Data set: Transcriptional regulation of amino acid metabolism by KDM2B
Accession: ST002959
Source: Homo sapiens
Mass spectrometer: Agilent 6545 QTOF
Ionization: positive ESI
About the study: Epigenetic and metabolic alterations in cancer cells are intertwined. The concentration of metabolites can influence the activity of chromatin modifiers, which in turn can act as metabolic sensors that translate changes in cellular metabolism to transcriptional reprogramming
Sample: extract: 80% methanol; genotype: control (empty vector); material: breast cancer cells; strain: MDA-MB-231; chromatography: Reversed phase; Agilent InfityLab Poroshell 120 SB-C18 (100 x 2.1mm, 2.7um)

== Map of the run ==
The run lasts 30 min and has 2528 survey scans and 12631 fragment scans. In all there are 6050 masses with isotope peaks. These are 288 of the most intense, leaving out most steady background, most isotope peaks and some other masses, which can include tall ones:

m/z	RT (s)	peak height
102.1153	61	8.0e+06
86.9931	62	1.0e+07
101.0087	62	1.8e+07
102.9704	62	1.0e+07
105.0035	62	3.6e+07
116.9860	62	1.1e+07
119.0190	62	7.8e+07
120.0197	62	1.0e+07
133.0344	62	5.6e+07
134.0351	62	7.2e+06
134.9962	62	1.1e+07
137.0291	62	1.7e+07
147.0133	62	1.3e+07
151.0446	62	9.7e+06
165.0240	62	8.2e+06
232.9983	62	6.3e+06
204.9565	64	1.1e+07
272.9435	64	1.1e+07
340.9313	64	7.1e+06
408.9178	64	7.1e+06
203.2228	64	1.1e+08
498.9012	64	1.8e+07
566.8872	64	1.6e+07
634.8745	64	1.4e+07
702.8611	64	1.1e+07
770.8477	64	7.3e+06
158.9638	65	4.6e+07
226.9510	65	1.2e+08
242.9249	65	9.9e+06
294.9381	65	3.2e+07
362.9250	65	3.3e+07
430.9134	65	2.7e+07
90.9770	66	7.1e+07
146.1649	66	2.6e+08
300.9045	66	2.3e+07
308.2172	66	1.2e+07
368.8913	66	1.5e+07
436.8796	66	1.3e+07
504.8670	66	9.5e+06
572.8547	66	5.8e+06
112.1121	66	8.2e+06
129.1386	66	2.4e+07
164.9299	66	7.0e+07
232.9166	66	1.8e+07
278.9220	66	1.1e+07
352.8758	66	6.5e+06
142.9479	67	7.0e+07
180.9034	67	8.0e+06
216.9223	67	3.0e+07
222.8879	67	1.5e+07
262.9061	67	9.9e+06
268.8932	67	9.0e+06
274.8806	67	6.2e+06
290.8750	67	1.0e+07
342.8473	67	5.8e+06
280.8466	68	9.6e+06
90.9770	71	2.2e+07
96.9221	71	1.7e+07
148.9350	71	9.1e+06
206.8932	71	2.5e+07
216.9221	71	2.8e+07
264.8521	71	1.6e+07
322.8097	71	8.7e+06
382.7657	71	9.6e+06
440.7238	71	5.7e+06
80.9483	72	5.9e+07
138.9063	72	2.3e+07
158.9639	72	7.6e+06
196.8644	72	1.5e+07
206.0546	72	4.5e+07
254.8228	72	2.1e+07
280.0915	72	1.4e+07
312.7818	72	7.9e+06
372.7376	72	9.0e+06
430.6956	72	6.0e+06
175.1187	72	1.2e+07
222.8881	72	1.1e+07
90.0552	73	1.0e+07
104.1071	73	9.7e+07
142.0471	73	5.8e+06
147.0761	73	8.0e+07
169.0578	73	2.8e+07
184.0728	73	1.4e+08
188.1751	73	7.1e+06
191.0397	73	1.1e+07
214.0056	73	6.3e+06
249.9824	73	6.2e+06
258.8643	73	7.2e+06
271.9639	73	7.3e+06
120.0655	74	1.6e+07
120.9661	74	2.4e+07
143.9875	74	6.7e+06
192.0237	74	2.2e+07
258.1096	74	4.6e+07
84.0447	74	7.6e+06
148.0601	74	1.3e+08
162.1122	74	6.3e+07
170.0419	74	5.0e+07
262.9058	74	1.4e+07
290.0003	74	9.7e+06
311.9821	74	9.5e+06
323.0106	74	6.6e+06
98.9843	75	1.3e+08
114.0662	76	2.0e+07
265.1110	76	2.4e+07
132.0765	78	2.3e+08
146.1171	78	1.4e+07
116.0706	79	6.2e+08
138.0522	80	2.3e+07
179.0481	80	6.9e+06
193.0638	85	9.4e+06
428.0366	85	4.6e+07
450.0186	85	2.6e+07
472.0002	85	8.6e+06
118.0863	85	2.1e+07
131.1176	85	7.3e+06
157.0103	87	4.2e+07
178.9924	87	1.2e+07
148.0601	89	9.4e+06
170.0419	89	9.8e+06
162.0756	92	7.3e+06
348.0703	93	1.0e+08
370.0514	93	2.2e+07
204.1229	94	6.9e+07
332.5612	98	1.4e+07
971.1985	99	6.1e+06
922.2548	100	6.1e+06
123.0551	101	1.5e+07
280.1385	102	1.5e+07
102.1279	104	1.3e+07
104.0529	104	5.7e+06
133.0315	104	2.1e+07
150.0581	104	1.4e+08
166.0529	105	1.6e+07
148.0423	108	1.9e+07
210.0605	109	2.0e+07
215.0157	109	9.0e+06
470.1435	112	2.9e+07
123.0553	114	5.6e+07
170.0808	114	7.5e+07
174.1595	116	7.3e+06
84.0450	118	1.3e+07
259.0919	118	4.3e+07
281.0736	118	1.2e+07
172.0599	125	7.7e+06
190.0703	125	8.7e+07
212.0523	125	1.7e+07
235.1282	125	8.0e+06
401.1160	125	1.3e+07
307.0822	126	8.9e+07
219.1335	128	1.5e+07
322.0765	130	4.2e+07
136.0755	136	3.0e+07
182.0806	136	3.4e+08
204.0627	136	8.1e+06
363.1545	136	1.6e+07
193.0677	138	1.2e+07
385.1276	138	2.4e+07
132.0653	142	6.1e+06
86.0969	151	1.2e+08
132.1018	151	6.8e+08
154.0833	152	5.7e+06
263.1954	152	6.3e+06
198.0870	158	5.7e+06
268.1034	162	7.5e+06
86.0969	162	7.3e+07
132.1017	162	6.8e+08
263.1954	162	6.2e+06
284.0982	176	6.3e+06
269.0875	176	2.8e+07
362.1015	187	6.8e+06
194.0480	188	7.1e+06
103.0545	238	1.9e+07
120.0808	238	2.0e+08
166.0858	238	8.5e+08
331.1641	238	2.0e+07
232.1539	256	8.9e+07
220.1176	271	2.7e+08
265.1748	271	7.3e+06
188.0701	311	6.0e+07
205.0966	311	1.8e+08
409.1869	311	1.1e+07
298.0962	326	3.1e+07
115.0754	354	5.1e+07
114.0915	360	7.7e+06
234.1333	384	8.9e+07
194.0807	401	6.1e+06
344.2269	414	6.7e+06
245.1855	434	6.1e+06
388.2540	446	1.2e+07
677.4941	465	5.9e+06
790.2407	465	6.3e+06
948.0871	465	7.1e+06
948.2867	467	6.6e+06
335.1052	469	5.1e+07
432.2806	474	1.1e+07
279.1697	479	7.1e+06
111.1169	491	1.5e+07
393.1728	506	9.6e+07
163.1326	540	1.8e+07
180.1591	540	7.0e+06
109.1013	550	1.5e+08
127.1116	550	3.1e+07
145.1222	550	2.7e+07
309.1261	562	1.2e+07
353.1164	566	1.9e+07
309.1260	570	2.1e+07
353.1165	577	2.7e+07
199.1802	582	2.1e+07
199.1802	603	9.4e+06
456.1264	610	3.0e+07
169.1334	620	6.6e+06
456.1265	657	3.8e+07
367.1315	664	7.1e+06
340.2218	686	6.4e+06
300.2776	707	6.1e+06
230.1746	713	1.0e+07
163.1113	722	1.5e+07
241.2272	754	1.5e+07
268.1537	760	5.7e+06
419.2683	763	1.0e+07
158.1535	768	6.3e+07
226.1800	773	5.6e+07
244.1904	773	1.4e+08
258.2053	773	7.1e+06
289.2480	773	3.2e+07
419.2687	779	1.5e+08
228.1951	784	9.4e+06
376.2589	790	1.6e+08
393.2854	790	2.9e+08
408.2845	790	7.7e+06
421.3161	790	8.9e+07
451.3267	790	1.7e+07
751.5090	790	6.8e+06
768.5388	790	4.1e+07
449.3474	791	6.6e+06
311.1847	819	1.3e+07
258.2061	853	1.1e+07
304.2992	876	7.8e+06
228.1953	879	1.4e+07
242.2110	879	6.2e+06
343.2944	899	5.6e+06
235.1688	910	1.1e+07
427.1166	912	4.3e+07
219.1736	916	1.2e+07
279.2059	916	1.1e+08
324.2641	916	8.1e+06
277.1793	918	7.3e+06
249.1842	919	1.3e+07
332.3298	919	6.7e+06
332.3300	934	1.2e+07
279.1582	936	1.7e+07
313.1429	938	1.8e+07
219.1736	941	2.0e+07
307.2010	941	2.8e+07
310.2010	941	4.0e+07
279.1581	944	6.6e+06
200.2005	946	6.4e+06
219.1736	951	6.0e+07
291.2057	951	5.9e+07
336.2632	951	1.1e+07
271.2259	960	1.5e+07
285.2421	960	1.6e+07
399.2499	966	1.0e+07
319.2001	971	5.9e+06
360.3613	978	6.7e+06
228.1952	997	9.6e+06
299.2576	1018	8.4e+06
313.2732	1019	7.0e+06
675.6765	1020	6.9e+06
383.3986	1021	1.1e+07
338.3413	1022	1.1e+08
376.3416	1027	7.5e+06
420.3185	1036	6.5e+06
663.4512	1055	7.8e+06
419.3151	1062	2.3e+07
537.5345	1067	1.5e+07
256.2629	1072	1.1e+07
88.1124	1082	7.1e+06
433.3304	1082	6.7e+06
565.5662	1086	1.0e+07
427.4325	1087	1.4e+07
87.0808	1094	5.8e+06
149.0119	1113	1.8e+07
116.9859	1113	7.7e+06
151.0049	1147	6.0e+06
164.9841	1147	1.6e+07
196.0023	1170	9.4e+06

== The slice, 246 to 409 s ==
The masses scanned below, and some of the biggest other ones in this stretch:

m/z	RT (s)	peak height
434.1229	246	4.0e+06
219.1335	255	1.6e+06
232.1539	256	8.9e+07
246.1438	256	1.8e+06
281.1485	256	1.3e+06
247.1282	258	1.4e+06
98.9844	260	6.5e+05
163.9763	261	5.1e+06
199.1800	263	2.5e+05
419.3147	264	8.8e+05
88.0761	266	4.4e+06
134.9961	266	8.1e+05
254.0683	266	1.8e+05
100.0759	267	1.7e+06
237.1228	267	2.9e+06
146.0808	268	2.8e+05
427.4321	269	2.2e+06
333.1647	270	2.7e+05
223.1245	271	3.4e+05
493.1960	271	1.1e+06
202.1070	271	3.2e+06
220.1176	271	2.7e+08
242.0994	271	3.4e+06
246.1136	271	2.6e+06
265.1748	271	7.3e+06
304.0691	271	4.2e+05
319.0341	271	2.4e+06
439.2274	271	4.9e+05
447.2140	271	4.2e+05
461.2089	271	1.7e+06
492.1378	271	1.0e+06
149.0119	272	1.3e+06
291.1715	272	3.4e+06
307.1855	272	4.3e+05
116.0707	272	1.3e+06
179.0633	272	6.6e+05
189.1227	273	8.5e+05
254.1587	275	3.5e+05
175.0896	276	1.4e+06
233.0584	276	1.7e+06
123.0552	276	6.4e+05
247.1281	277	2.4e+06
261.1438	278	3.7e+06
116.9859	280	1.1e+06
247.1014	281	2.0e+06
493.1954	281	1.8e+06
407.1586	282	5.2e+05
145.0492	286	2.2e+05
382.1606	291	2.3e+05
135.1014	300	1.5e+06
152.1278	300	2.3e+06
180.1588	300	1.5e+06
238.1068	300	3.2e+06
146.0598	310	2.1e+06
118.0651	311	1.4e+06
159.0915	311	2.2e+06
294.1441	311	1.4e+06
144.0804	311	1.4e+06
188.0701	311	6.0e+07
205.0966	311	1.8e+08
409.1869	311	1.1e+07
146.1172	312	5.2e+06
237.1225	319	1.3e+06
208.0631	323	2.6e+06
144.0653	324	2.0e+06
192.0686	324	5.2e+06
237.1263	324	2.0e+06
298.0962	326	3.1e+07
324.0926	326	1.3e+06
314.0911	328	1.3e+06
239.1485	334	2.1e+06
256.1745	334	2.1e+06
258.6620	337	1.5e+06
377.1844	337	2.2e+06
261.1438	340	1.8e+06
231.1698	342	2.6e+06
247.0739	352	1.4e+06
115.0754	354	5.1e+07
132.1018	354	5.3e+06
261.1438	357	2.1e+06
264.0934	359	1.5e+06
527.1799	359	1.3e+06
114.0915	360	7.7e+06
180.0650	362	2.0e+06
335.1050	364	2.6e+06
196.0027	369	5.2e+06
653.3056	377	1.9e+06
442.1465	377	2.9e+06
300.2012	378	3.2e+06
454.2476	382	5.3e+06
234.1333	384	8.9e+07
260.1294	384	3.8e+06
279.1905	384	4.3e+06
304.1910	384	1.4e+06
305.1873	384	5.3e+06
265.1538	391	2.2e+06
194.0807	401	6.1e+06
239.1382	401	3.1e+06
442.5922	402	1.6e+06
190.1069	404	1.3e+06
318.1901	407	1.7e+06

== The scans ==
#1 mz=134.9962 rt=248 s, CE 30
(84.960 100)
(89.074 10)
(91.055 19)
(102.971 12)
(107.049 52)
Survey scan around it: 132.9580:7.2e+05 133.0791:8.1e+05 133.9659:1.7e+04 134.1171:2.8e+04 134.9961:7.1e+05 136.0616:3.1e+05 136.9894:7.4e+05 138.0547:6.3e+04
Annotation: Precursor loses CH4O to 102.971. No confident formula. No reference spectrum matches.

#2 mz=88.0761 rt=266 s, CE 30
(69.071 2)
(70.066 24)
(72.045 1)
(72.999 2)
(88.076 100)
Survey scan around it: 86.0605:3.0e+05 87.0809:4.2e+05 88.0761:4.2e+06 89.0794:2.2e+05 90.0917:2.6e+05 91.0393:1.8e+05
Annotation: Precursor loses H2O to 70.066. No confident formula. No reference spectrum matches.

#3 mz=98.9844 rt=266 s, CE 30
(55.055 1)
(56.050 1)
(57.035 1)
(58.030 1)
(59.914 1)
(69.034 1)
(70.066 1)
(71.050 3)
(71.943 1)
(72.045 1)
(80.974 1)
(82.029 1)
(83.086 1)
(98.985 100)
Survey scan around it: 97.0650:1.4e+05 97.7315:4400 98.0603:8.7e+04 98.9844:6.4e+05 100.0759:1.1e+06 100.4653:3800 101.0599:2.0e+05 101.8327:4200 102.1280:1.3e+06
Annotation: Precursor loses H2O to 80.974. No confident formula. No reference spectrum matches.

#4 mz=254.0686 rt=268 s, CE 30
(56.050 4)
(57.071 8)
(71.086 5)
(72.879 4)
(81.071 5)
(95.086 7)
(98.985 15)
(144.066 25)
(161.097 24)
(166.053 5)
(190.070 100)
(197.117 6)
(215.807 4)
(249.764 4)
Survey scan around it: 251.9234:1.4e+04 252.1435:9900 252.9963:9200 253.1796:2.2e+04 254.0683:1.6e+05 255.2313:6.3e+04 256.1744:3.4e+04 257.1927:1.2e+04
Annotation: Low-mass fragments fit 144.066 C6H10NO3+, 95.086 C7H11+, 81.071 C6H9+, 71.086 C5H11+. No confident formula. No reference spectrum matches.

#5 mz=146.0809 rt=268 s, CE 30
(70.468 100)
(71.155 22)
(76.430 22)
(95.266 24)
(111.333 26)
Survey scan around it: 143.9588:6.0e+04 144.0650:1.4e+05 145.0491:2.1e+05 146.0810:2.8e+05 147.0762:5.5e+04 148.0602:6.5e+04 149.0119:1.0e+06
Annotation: Composition C6H12NO3+; not identified further. A better scan would help confirm this. Some main peaks are unassigned, so the spectrum may be mixed.

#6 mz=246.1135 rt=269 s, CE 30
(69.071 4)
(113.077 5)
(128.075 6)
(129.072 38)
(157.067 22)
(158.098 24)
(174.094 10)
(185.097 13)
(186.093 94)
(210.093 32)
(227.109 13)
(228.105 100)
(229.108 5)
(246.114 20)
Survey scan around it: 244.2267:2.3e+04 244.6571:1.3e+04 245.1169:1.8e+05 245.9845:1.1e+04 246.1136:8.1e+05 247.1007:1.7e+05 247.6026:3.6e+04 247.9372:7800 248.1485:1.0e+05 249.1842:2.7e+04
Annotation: Precursor loses H2O to 228.105, 2 H2O to 210.093, C2H4O2 to 186.093. No confident formula. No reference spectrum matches.

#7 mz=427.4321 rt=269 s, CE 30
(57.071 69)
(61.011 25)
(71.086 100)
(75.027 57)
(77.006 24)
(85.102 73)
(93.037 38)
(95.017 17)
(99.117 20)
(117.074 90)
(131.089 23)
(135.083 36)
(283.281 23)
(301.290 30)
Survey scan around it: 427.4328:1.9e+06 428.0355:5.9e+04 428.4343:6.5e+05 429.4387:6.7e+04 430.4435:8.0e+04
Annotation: Low-mass fragments fit 99.117 C7H15+, 85.102 C6H13+, 71.086 C5H11+. No confident formula. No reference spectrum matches.

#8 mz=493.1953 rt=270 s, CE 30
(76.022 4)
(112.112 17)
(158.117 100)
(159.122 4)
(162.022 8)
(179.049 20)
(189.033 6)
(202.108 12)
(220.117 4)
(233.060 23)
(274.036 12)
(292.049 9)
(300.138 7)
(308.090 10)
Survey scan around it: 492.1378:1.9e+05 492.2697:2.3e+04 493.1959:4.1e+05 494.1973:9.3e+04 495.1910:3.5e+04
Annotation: Low-mass fragments fit 112.112 C7H14N+. Formula candidates: C19H33N4O9S+ 0.20. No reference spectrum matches.

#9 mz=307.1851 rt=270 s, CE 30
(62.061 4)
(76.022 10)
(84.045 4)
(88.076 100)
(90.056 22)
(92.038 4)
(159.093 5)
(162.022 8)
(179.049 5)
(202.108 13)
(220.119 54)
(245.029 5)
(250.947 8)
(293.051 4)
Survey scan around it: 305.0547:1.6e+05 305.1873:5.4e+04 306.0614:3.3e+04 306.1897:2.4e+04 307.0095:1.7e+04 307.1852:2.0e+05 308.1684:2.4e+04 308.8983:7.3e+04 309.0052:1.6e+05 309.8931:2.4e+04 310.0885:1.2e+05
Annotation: Low-mass fragments fit 90.056 C3H8NO2+, 88.076 C4H10NO+. Formula candidates: C13H27N2O6+ 0.31. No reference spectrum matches.

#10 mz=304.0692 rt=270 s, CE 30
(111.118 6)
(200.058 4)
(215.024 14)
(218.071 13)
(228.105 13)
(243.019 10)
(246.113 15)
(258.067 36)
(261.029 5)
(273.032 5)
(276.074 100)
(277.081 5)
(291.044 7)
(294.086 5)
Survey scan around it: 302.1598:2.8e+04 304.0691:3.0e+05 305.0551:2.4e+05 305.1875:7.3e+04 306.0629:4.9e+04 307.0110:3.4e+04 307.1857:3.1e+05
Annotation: Precursor loses CH2O2 to 258.067, C3H2O3 to 218.071. No confident formula. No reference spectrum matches.

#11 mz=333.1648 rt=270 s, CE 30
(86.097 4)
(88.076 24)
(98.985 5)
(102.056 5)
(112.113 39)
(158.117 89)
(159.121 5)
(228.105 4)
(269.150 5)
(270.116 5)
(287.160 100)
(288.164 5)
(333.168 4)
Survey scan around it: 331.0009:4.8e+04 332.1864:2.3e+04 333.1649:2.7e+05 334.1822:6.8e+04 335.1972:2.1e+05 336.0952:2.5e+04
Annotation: Ion formula probably C14H25N2O7+. This spectrum alone may not be enough to confirm it.

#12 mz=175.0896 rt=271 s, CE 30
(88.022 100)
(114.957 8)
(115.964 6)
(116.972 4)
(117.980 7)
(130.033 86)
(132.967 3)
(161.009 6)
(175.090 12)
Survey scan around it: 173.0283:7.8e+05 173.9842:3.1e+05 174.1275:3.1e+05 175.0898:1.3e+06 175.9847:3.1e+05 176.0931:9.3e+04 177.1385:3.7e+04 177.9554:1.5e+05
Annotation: Likely formula C7H14N2OS ([M+H]+, ion C7H15N2OS+).
Assigned peaks:
88.022 = C3H6NS+
130.033 = C5H8NOS+
175.090 = C7H15N2OS+ (precursor)
Possible structures for C7H14N2OS [M+H]+ (probability):
N,N-dimethylmorpholine-4-carbothioamide, CN(C)C(=S)N1CCOCC1: 37%
other: 63%

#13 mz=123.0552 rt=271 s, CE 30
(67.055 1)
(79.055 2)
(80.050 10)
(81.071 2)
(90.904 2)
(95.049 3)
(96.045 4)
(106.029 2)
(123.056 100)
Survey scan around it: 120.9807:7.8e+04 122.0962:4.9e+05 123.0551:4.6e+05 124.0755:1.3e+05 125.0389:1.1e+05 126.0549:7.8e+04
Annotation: Likely Nicotinamide, NC(=O)c1cccnc1 or a close isomer (C6H6N2O, [M+H]+). Likely class: Pyridines and derivatives.
Assigned peaks:
67.055 = C5H7+
80.050 = C5H6N+
96.045 = C5H6NO+
106.029 = C6H4NO+
123.056 = C6H7N2O+ (precursor)
Possible structures for C6H6N2O [M+H]+ (probability):
Nicotinamide, NC(=O)c1cccnc1: 44%
Isonicotinamide, NC(=O)c1ccncc1: 5%
other: 51%

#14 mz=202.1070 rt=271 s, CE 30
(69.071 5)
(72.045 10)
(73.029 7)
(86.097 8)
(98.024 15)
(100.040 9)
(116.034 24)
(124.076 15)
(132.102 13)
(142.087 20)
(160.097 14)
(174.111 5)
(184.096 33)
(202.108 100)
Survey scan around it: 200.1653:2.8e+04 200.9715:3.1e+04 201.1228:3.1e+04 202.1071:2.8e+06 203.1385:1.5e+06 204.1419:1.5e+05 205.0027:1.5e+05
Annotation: Composition C9H16NO4+; not identified further. Likely class: Organooxygen compounds.
Assigned peaks:
69.071 = C5H9+
72.045 = C3H6NO+
73.029 = C3H5O2+
86.097 = C5H12N+
98.024 = C4H4NO2+
100.040 = C4H6NO2+
116.034 = C4H6NO3+
124.076 = C7H10NO+
132.102 = C6H14NO2+
142.087 = C7H12NO2+
160.097 = C7H14NO3+
202.108 = C9H16NO4+ (precursor)

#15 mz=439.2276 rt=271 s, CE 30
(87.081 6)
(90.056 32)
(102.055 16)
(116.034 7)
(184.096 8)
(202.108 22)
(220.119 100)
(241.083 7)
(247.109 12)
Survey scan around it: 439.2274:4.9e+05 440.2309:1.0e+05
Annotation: Composition C18H35N2O10+; not identified further. A better scan would help confirm this.
Assigned peaks:
87.081 = C5H11O+
90.056 = C3H8NO2+
102.055 = C4H8NO2+
116.034 = C4H6NO3+
202.108 = C9H16NO4+
220.119 = C9H18NO5+
241.083 = C10H13N2O5+

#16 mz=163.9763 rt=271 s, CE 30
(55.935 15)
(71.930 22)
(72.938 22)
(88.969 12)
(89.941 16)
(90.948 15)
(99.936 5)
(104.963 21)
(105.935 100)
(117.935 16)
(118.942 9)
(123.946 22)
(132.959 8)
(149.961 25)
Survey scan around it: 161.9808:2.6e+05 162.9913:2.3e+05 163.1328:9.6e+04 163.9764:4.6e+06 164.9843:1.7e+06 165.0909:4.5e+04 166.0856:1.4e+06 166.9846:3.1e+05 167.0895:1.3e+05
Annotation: Reads as inorganic or metal-containing ion.

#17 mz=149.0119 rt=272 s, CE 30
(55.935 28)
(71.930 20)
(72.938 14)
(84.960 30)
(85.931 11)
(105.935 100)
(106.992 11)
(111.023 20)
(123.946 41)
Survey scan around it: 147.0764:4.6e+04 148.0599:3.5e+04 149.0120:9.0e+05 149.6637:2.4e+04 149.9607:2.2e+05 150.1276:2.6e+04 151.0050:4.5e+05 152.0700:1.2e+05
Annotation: Reads as inorganic or metal-containing ion.

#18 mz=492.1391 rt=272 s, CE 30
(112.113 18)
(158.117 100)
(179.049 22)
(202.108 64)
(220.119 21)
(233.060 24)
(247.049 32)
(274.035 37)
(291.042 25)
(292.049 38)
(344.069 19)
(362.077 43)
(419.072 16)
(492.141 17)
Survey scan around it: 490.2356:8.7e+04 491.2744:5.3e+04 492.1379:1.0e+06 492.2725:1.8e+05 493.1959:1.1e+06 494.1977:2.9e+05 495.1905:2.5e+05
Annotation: Low-mass fragments fit 112.113 C7H14N+. No confident formula. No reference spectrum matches.

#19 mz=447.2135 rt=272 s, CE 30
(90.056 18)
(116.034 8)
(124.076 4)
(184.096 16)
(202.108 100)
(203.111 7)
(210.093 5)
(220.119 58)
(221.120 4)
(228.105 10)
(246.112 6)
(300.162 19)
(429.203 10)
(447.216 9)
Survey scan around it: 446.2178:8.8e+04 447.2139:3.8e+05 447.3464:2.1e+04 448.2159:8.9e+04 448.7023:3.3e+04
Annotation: Low-mass fragments fit 116.034 C4H6NO3+, 90.056 C3H8NO2+. No confident formula. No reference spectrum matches.

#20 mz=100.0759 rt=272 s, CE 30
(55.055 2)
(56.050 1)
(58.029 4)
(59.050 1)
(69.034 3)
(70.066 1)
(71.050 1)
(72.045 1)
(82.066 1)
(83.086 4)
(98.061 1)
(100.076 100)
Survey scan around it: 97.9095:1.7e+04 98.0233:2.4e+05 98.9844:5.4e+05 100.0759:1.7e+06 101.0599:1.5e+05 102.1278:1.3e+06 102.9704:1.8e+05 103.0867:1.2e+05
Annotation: Ion formula probably C5H10NO+.
Assigned peaks:
55.055 = C4H7+
56.050 = C3H6N+
58.029 = C2H4NO+
59.050 = C3H7O+
69.034 = C4H5O+
70.066 = C4H8N+
71.050 = C4H7O+
72.045 = C3H6NO+
82.066 = C5H8N+
100.076 = C5H10NO+ (precursor)

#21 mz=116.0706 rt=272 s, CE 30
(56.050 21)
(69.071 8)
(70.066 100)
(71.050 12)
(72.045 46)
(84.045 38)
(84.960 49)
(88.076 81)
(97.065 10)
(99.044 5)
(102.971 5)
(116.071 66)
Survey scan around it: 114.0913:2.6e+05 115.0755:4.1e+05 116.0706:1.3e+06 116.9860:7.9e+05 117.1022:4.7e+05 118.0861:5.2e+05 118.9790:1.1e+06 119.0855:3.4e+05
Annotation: Likely formula C5H9NO2 ([M+H]+, ion C5H10NO2+).
Assigned peaks:
56.050 = C3H6N+
70.066 = C4H8N+
71.050 = C4H7O+
72.045 = C3H6NO+
84.045 = C4H6NO+
88.076 = C4H10NO+
99.044 = C5H7O2+
116.071 = C5H10NO2+ (precursor)

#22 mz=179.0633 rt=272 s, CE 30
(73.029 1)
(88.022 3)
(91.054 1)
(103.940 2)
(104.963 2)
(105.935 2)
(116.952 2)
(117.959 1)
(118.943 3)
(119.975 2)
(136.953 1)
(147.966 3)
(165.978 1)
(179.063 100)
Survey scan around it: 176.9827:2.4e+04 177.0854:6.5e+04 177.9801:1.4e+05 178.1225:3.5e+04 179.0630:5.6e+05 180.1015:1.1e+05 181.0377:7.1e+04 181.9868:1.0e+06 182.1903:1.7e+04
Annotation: Reads as inorganic or metal-containing ion.

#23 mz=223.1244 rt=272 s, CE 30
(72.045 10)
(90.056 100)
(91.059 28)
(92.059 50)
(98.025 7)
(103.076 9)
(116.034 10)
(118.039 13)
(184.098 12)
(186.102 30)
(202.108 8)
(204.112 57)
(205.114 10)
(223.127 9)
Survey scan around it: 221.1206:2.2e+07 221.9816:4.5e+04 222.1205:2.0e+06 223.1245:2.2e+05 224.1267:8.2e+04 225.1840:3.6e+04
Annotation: Low-mass fragments fit 90.056 C3H8NO2+, 72.045 C3H6NO+. No confident formula. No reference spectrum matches.

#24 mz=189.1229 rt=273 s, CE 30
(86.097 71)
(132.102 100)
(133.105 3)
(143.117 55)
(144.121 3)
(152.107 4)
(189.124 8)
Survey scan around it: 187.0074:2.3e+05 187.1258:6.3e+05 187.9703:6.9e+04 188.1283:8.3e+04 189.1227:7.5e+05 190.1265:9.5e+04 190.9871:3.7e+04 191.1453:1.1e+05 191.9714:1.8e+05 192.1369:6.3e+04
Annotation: Ion formula probably C9H19N2S+. What was isolated is the M+2 isotope of that ion.

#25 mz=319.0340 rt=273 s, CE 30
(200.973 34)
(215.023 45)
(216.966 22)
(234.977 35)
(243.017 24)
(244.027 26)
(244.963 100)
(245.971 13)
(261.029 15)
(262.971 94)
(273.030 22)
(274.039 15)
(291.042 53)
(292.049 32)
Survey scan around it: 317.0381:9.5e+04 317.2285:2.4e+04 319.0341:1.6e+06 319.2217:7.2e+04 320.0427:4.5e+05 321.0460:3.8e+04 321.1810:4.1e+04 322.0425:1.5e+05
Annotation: Probably not a sample metabolite as such: iron adduct ion, FeC11H16N2O4Na+.

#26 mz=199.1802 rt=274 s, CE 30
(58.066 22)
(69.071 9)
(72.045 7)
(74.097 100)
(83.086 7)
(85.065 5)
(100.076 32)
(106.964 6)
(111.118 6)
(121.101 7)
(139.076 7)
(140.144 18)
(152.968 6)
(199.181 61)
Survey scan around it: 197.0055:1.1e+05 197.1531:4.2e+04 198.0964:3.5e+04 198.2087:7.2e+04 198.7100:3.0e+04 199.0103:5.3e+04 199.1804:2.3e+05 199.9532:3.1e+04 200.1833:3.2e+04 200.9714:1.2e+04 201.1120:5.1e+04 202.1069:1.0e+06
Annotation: Ion formula probably C11H23N2O+.
Assigned peaks:
58.066 = C3H8N+
69.071 = C5H9+
72.045 = C3H6NO+
74.097 = C4H12N+
83.086 = C6H11+
85.065 = C5H9O+
100.076 = C5H10NO+
111.118 = C8H15+
121.101 = C9H13+
140.144 = C9H18N+
199.181 = C11H23N2O+ (precursor)

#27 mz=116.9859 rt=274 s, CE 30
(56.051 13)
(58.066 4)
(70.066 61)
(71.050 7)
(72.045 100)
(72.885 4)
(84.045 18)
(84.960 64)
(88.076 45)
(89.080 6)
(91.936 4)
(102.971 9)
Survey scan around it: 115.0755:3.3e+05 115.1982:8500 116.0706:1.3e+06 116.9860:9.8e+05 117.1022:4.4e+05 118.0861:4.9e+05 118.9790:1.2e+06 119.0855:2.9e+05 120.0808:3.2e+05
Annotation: Precursor loses CH4O to 84.960. No confident formula. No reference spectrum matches.

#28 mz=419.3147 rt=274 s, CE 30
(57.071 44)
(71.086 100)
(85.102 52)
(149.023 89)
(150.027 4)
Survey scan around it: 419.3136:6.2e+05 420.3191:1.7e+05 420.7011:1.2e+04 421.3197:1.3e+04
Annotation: Low-mass fragments fit 85.102 C6H13+, 71.086 C5H11+. No confident formula. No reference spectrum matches.

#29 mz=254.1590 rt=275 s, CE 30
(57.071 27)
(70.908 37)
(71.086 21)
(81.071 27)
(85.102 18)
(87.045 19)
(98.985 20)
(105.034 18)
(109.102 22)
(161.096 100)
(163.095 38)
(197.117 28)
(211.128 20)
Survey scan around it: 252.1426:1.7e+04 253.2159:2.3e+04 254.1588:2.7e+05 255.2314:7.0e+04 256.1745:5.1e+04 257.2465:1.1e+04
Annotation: Low-mass fragments fit 85.102 C6H13+, 81.071 C6H9+, 71.086 C5H11+. No confident formula. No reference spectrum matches.

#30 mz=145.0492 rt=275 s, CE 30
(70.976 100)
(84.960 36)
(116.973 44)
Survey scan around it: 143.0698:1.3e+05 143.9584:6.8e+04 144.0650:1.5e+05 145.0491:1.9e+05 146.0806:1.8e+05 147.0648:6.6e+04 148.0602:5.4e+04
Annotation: Composition C6H9O4+; not identified further. A better scan would help confirm this. Some main peaks are unassigned, so the spectrum may be mixed.

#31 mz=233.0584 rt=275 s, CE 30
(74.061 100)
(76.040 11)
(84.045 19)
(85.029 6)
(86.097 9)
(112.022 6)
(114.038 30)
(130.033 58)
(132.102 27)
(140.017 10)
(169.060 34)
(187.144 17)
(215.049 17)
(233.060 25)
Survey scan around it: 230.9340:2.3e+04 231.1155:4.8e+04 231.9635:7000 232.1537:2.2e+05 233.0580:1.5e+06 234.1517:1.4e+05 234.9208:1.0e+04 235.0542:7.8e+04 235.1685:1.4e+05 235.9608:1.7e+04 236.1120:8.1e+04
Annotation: Ion formula probably C8H13N2O4S+. Likely class: Carboxylic acids and derivatives.
Assigned peaks:
74.061 = C3H8NO+
76.040 = C2H6NO2+
84.045 = C4H6NO+
85.029 = C4H5O2+
86.097 = C5H12N+
112.022 = C5H6NS+
114.038 = C5H8NS+
130.033 = C5H8NOS+
140.017 = C6H6NOS+
215.049 = C8H11N2O3S+
233.060 = C8H13N2O4S+ (precursor)

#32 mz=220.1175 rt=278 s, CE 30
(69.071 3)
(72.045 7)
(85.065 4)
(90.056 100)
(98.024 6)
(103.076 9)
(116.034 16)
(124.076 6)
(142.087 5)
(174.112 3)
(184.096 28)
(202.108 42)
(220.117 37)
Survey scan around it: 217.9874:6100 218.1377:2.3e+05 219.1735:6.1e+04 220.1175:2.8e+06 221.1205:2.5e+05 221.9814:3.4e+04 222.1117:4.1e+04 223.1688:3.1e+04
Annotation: C9H17NO5, seen as [M+H]+. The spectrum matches pantothenic acid, CC(C)(CO)C(O)C(=O)NCCC(=O)O (MSI level 2). Class: Organic oxygen compounds > Organooxygen compounds.
Assigned peaks:
69.071 = C5H9+
72.045 = C3H6NO+
85.065 = C5H9O+
90.056 = C3H8NO2+
98.024 = C4H4NO2+
103.076 = C5H11O2+
116.034 = C4H6NO3+
124.076 = C7H10NO+
142.087 = C7H12NO2+
202.108 = C9H16NO4+
220.117 = C9H18NO5+ (precursor)

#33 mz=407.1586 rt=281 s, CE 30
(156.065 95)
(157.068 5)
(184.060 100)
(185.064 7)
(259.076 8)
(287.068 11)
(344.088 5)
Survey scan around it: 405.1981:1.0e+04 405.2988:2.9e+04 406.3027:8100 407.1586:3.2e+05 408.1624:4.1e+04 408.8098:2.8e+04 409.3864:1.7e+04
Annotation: Formula candidates: C15H27N4O7S+ 0.09. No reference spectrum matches.

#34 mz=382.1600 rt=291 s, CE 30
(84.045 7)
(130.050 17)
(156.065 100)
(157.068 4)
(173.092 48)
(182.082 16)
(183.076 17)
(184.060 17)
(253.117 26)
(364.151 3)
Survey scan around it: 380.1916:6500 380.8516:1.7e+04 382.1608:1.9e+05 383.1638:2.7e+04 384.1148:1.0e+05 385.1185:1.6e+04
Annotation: Likely formula C17H23N3O7 ([M+H]+, ion C17H24N3O7+). Likely class: Carboxylic acids and derivatives.
Assigned peaks:
84.045 = C4H6NO+
130.050 = C5H8NO3+
173.092 = C7H13N2O3+
182.082 = C9H12NO3+
183.076 = C8H11N2O3+

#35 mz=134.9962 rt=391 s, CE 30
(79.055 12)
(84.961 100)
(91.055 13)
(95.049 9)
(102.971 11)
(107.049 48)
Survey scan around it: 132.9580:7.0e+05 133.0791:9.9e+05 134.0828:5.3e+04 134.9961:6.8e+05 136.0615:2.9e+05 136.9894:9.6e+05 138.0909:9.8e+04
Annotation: Precursor loses CH4O to 102.971. No confident formula. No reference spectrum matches.

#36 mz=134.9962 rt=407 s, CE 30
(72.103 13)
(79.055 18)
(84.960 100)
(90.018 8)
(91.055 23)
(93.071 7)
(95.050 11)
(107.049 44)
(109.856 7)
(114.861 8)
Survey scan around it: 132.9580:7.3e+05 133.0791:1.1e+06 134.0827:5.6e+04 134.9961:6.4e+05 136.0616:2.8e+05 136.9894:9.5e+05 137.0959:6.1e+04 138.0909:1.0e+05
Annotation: No confident formula. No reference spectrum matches.

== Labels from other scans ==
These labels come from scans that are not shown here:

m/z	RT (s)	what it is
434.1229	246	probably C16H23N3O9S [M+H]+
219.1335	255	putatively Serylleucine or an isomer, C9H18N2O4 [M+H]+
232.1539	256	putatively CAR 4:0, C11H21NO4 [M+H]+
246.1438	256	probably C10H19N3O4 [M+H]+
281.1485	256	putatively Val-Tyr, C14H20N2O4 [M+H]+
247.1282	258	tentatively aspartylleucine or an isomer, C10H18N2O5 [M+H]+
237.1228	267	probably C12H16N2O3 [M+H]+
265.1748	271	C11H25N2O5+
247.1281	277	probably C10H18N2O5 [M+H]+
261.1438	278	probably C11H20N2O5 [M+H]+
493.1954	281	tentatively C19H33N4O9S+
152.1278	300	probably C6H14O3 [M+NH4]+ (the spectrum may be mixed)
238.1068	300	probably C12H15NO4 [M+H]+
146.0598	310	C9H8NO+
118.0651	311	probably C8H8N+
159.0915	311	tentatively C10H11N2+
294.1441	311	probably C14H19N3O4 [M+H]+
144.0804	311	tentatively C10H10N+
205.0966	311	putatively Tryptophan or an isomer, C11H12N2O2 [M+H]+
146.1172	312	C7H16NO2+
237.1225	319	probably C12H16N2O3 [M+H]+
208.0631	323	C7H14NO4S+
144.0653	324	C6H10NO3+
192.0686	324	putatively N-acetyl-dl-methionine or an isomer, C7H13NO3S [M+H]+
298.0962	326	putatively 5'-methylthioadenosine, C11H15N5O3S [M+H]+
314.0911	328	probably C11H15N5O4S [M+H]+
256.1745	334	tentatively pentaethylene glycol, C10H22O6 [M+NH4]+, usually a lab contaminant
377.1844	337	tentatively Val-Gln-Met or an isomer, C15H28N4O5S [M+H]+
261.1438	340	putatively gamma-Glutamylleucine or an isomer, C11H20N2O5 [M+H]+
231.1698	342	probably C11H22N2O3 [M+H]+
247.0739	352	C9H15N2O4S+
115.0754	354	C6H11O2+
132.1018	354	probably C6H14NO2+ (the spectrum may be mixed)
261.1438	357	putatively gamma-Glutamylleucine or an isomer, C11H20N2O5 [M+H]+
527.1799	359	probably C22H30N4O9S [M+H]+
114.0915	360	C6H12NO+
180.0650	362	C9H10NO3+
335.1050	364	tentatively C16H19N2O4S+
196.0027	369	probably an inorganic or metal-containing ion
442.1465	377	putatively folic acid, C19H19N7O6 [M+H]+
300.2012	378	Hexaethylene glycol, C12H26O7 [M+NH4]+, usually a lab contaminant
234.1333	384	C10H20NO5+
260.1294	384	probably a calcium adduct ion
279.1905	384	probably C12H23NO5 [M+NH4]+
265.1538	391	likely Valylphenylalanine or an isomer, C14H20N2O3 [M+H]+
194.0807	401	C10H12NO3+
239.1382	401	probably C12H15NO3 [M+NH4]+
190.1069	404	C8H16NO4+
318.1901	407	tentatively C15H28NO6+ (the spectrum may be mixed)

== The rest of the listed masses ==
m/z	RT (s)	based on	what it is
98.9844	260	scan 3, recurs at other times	unknown (perhaps background, or a peak's tail)
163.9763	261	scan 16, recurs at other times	probably an inorganic or metal-containing ion (perhaps background, or a peak's tail)
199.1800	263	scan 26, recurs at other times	tentatively C11H23N2O+ (perhaps background, or a peak's tail)
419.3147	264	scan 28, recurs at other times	unknown (perhaps background, or a peak's tail)
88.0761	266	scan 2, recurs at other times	unknown (perhaps background, or a peak's tail)
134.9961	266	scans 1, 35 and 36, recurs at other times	unknown (perhaps background, or a peak's tail)
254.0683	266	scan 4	unknown
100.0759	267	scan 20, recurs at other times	tentatively C5H10NO+ (perhaps background, or a peak's tail)
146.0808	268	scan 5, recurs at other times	probably C6H12NO3+ (the spectrum may be mixed) (perhaps background, or a peak's tail)
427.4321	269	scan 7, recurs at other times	unknown (perhaps background, or a peak's tail)
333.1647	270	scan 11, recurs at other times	tentatively C14H25N2O7+ (perhaps background, or a peak's tail)
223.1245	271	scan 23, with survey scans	probably an isotope peak of 220.1176
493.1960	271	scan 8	unknown
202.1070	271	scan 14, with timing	probably [M+H-H2O]+ of the molecule that gives 220.1176 (putatively pantothenic acid)
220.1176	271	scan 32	putatively pantothenic acid, C9H17NO5 [M+H]+
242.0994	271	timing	probably [M+Na]+ of the molecule that gives 220.1176 (putatively pantothenic acid)
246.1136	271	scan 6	unknown
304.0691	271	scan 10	unknown
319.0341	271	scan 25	probably an iron adduct ion
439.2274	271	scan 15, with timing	probably [2M+H]+ of the molecule that gives 220.1176 (putatively pantothenic acid)
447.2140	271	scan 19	unknown
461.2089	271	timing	probably [2M+Na]+ of the molecule that gives 220.1176 (putatively pantothenic acid)
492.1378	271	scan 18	unknown
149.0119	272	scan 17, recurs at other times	probably an inorganic or metal-containing ion (perhaps background, or a peak's tail)
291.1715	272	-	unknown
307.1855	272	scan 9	unknown
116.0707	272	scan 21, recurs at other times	probably C5H9NO2 [M+H]+ (perhaps background, or a peak's tail)
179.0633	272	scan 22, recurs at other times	probably an inorganic or metal-containing ion (perhaps background, or a peak's tail)
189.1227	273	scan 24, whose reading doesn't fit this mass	unknown
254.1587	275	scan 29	unknown
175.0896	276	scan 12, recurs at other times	probably C7H14N2OS [M+H]+ (perhaps background, or a peak's tail)
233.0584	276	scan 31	tentatively C8H13N2O4S+
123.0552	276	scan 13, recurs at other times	likely Nicotinamide or an isomer, C6H6N2O [M+H]+ (perhaps background, or a peak's tail)
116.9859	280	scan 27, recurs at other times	unknown (perhaps background, or a peak's tail)
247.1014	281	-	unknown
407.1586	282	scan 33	unknown
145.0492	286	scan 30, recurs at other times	probably C6H9O4+ (the spectrum may be mixed) (perhaps background, or a peak's tail)
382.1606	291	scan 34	probably C17H23N3O7 [M+H]+
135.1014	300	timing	probably [M+H]+ of the molecule that gives 152.1278 (C6H14O3)
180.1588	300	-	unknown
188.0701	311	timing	probably [M+H-NH3]+ of the molecule that gives 205.0966 (putatively Tryptophan or an isomer)
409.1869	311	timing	probably [2M+H]+ of the molecule that gives 205.0966 (putatively Tryptophan or an isomer)
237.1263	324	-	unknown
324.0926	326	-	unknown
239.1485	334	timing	probably [M+H]+ of the molecule that gives 256.1745 (tentatively pentaethylene glycol), usually a lab contaminant
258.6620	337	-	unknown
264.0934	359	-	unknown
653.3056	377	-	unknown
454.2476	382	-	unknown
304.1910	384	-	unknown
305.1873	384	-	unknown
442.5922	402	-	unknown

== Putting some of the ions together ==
- At 271 s, 5 masses probably come from one molecule, putatively pantothenic acid (C9H17NO5): 220.1176 [M+H]+, 242.0994 [M+Na]+, 202.1070 [M+H-H2O]+, 439.2274 [2M+H]+ and 461.2089 [2M+Na]+.
- At 300 s, 2 masses probably come from one molecule, C6H14O3: 152.1278 [M+NH4]+ and 135.1014 [M+H]+.
- At 311 s, 3 masses probably come from one molecule, putatively Tryptophan or an isomer (C11H12N2O2): 205.0966 [M+H]+, 409.1869 [2M+H]+ and 188.0701 [M+H-NH3]+.
- At 334 s, 2 masses probably come from one molecule, tentatively pentaethylene glycol (C10H22O6), usually a lab contaminant: 256.1745 [M+NH4]+ and 239.1485 [M+H]+.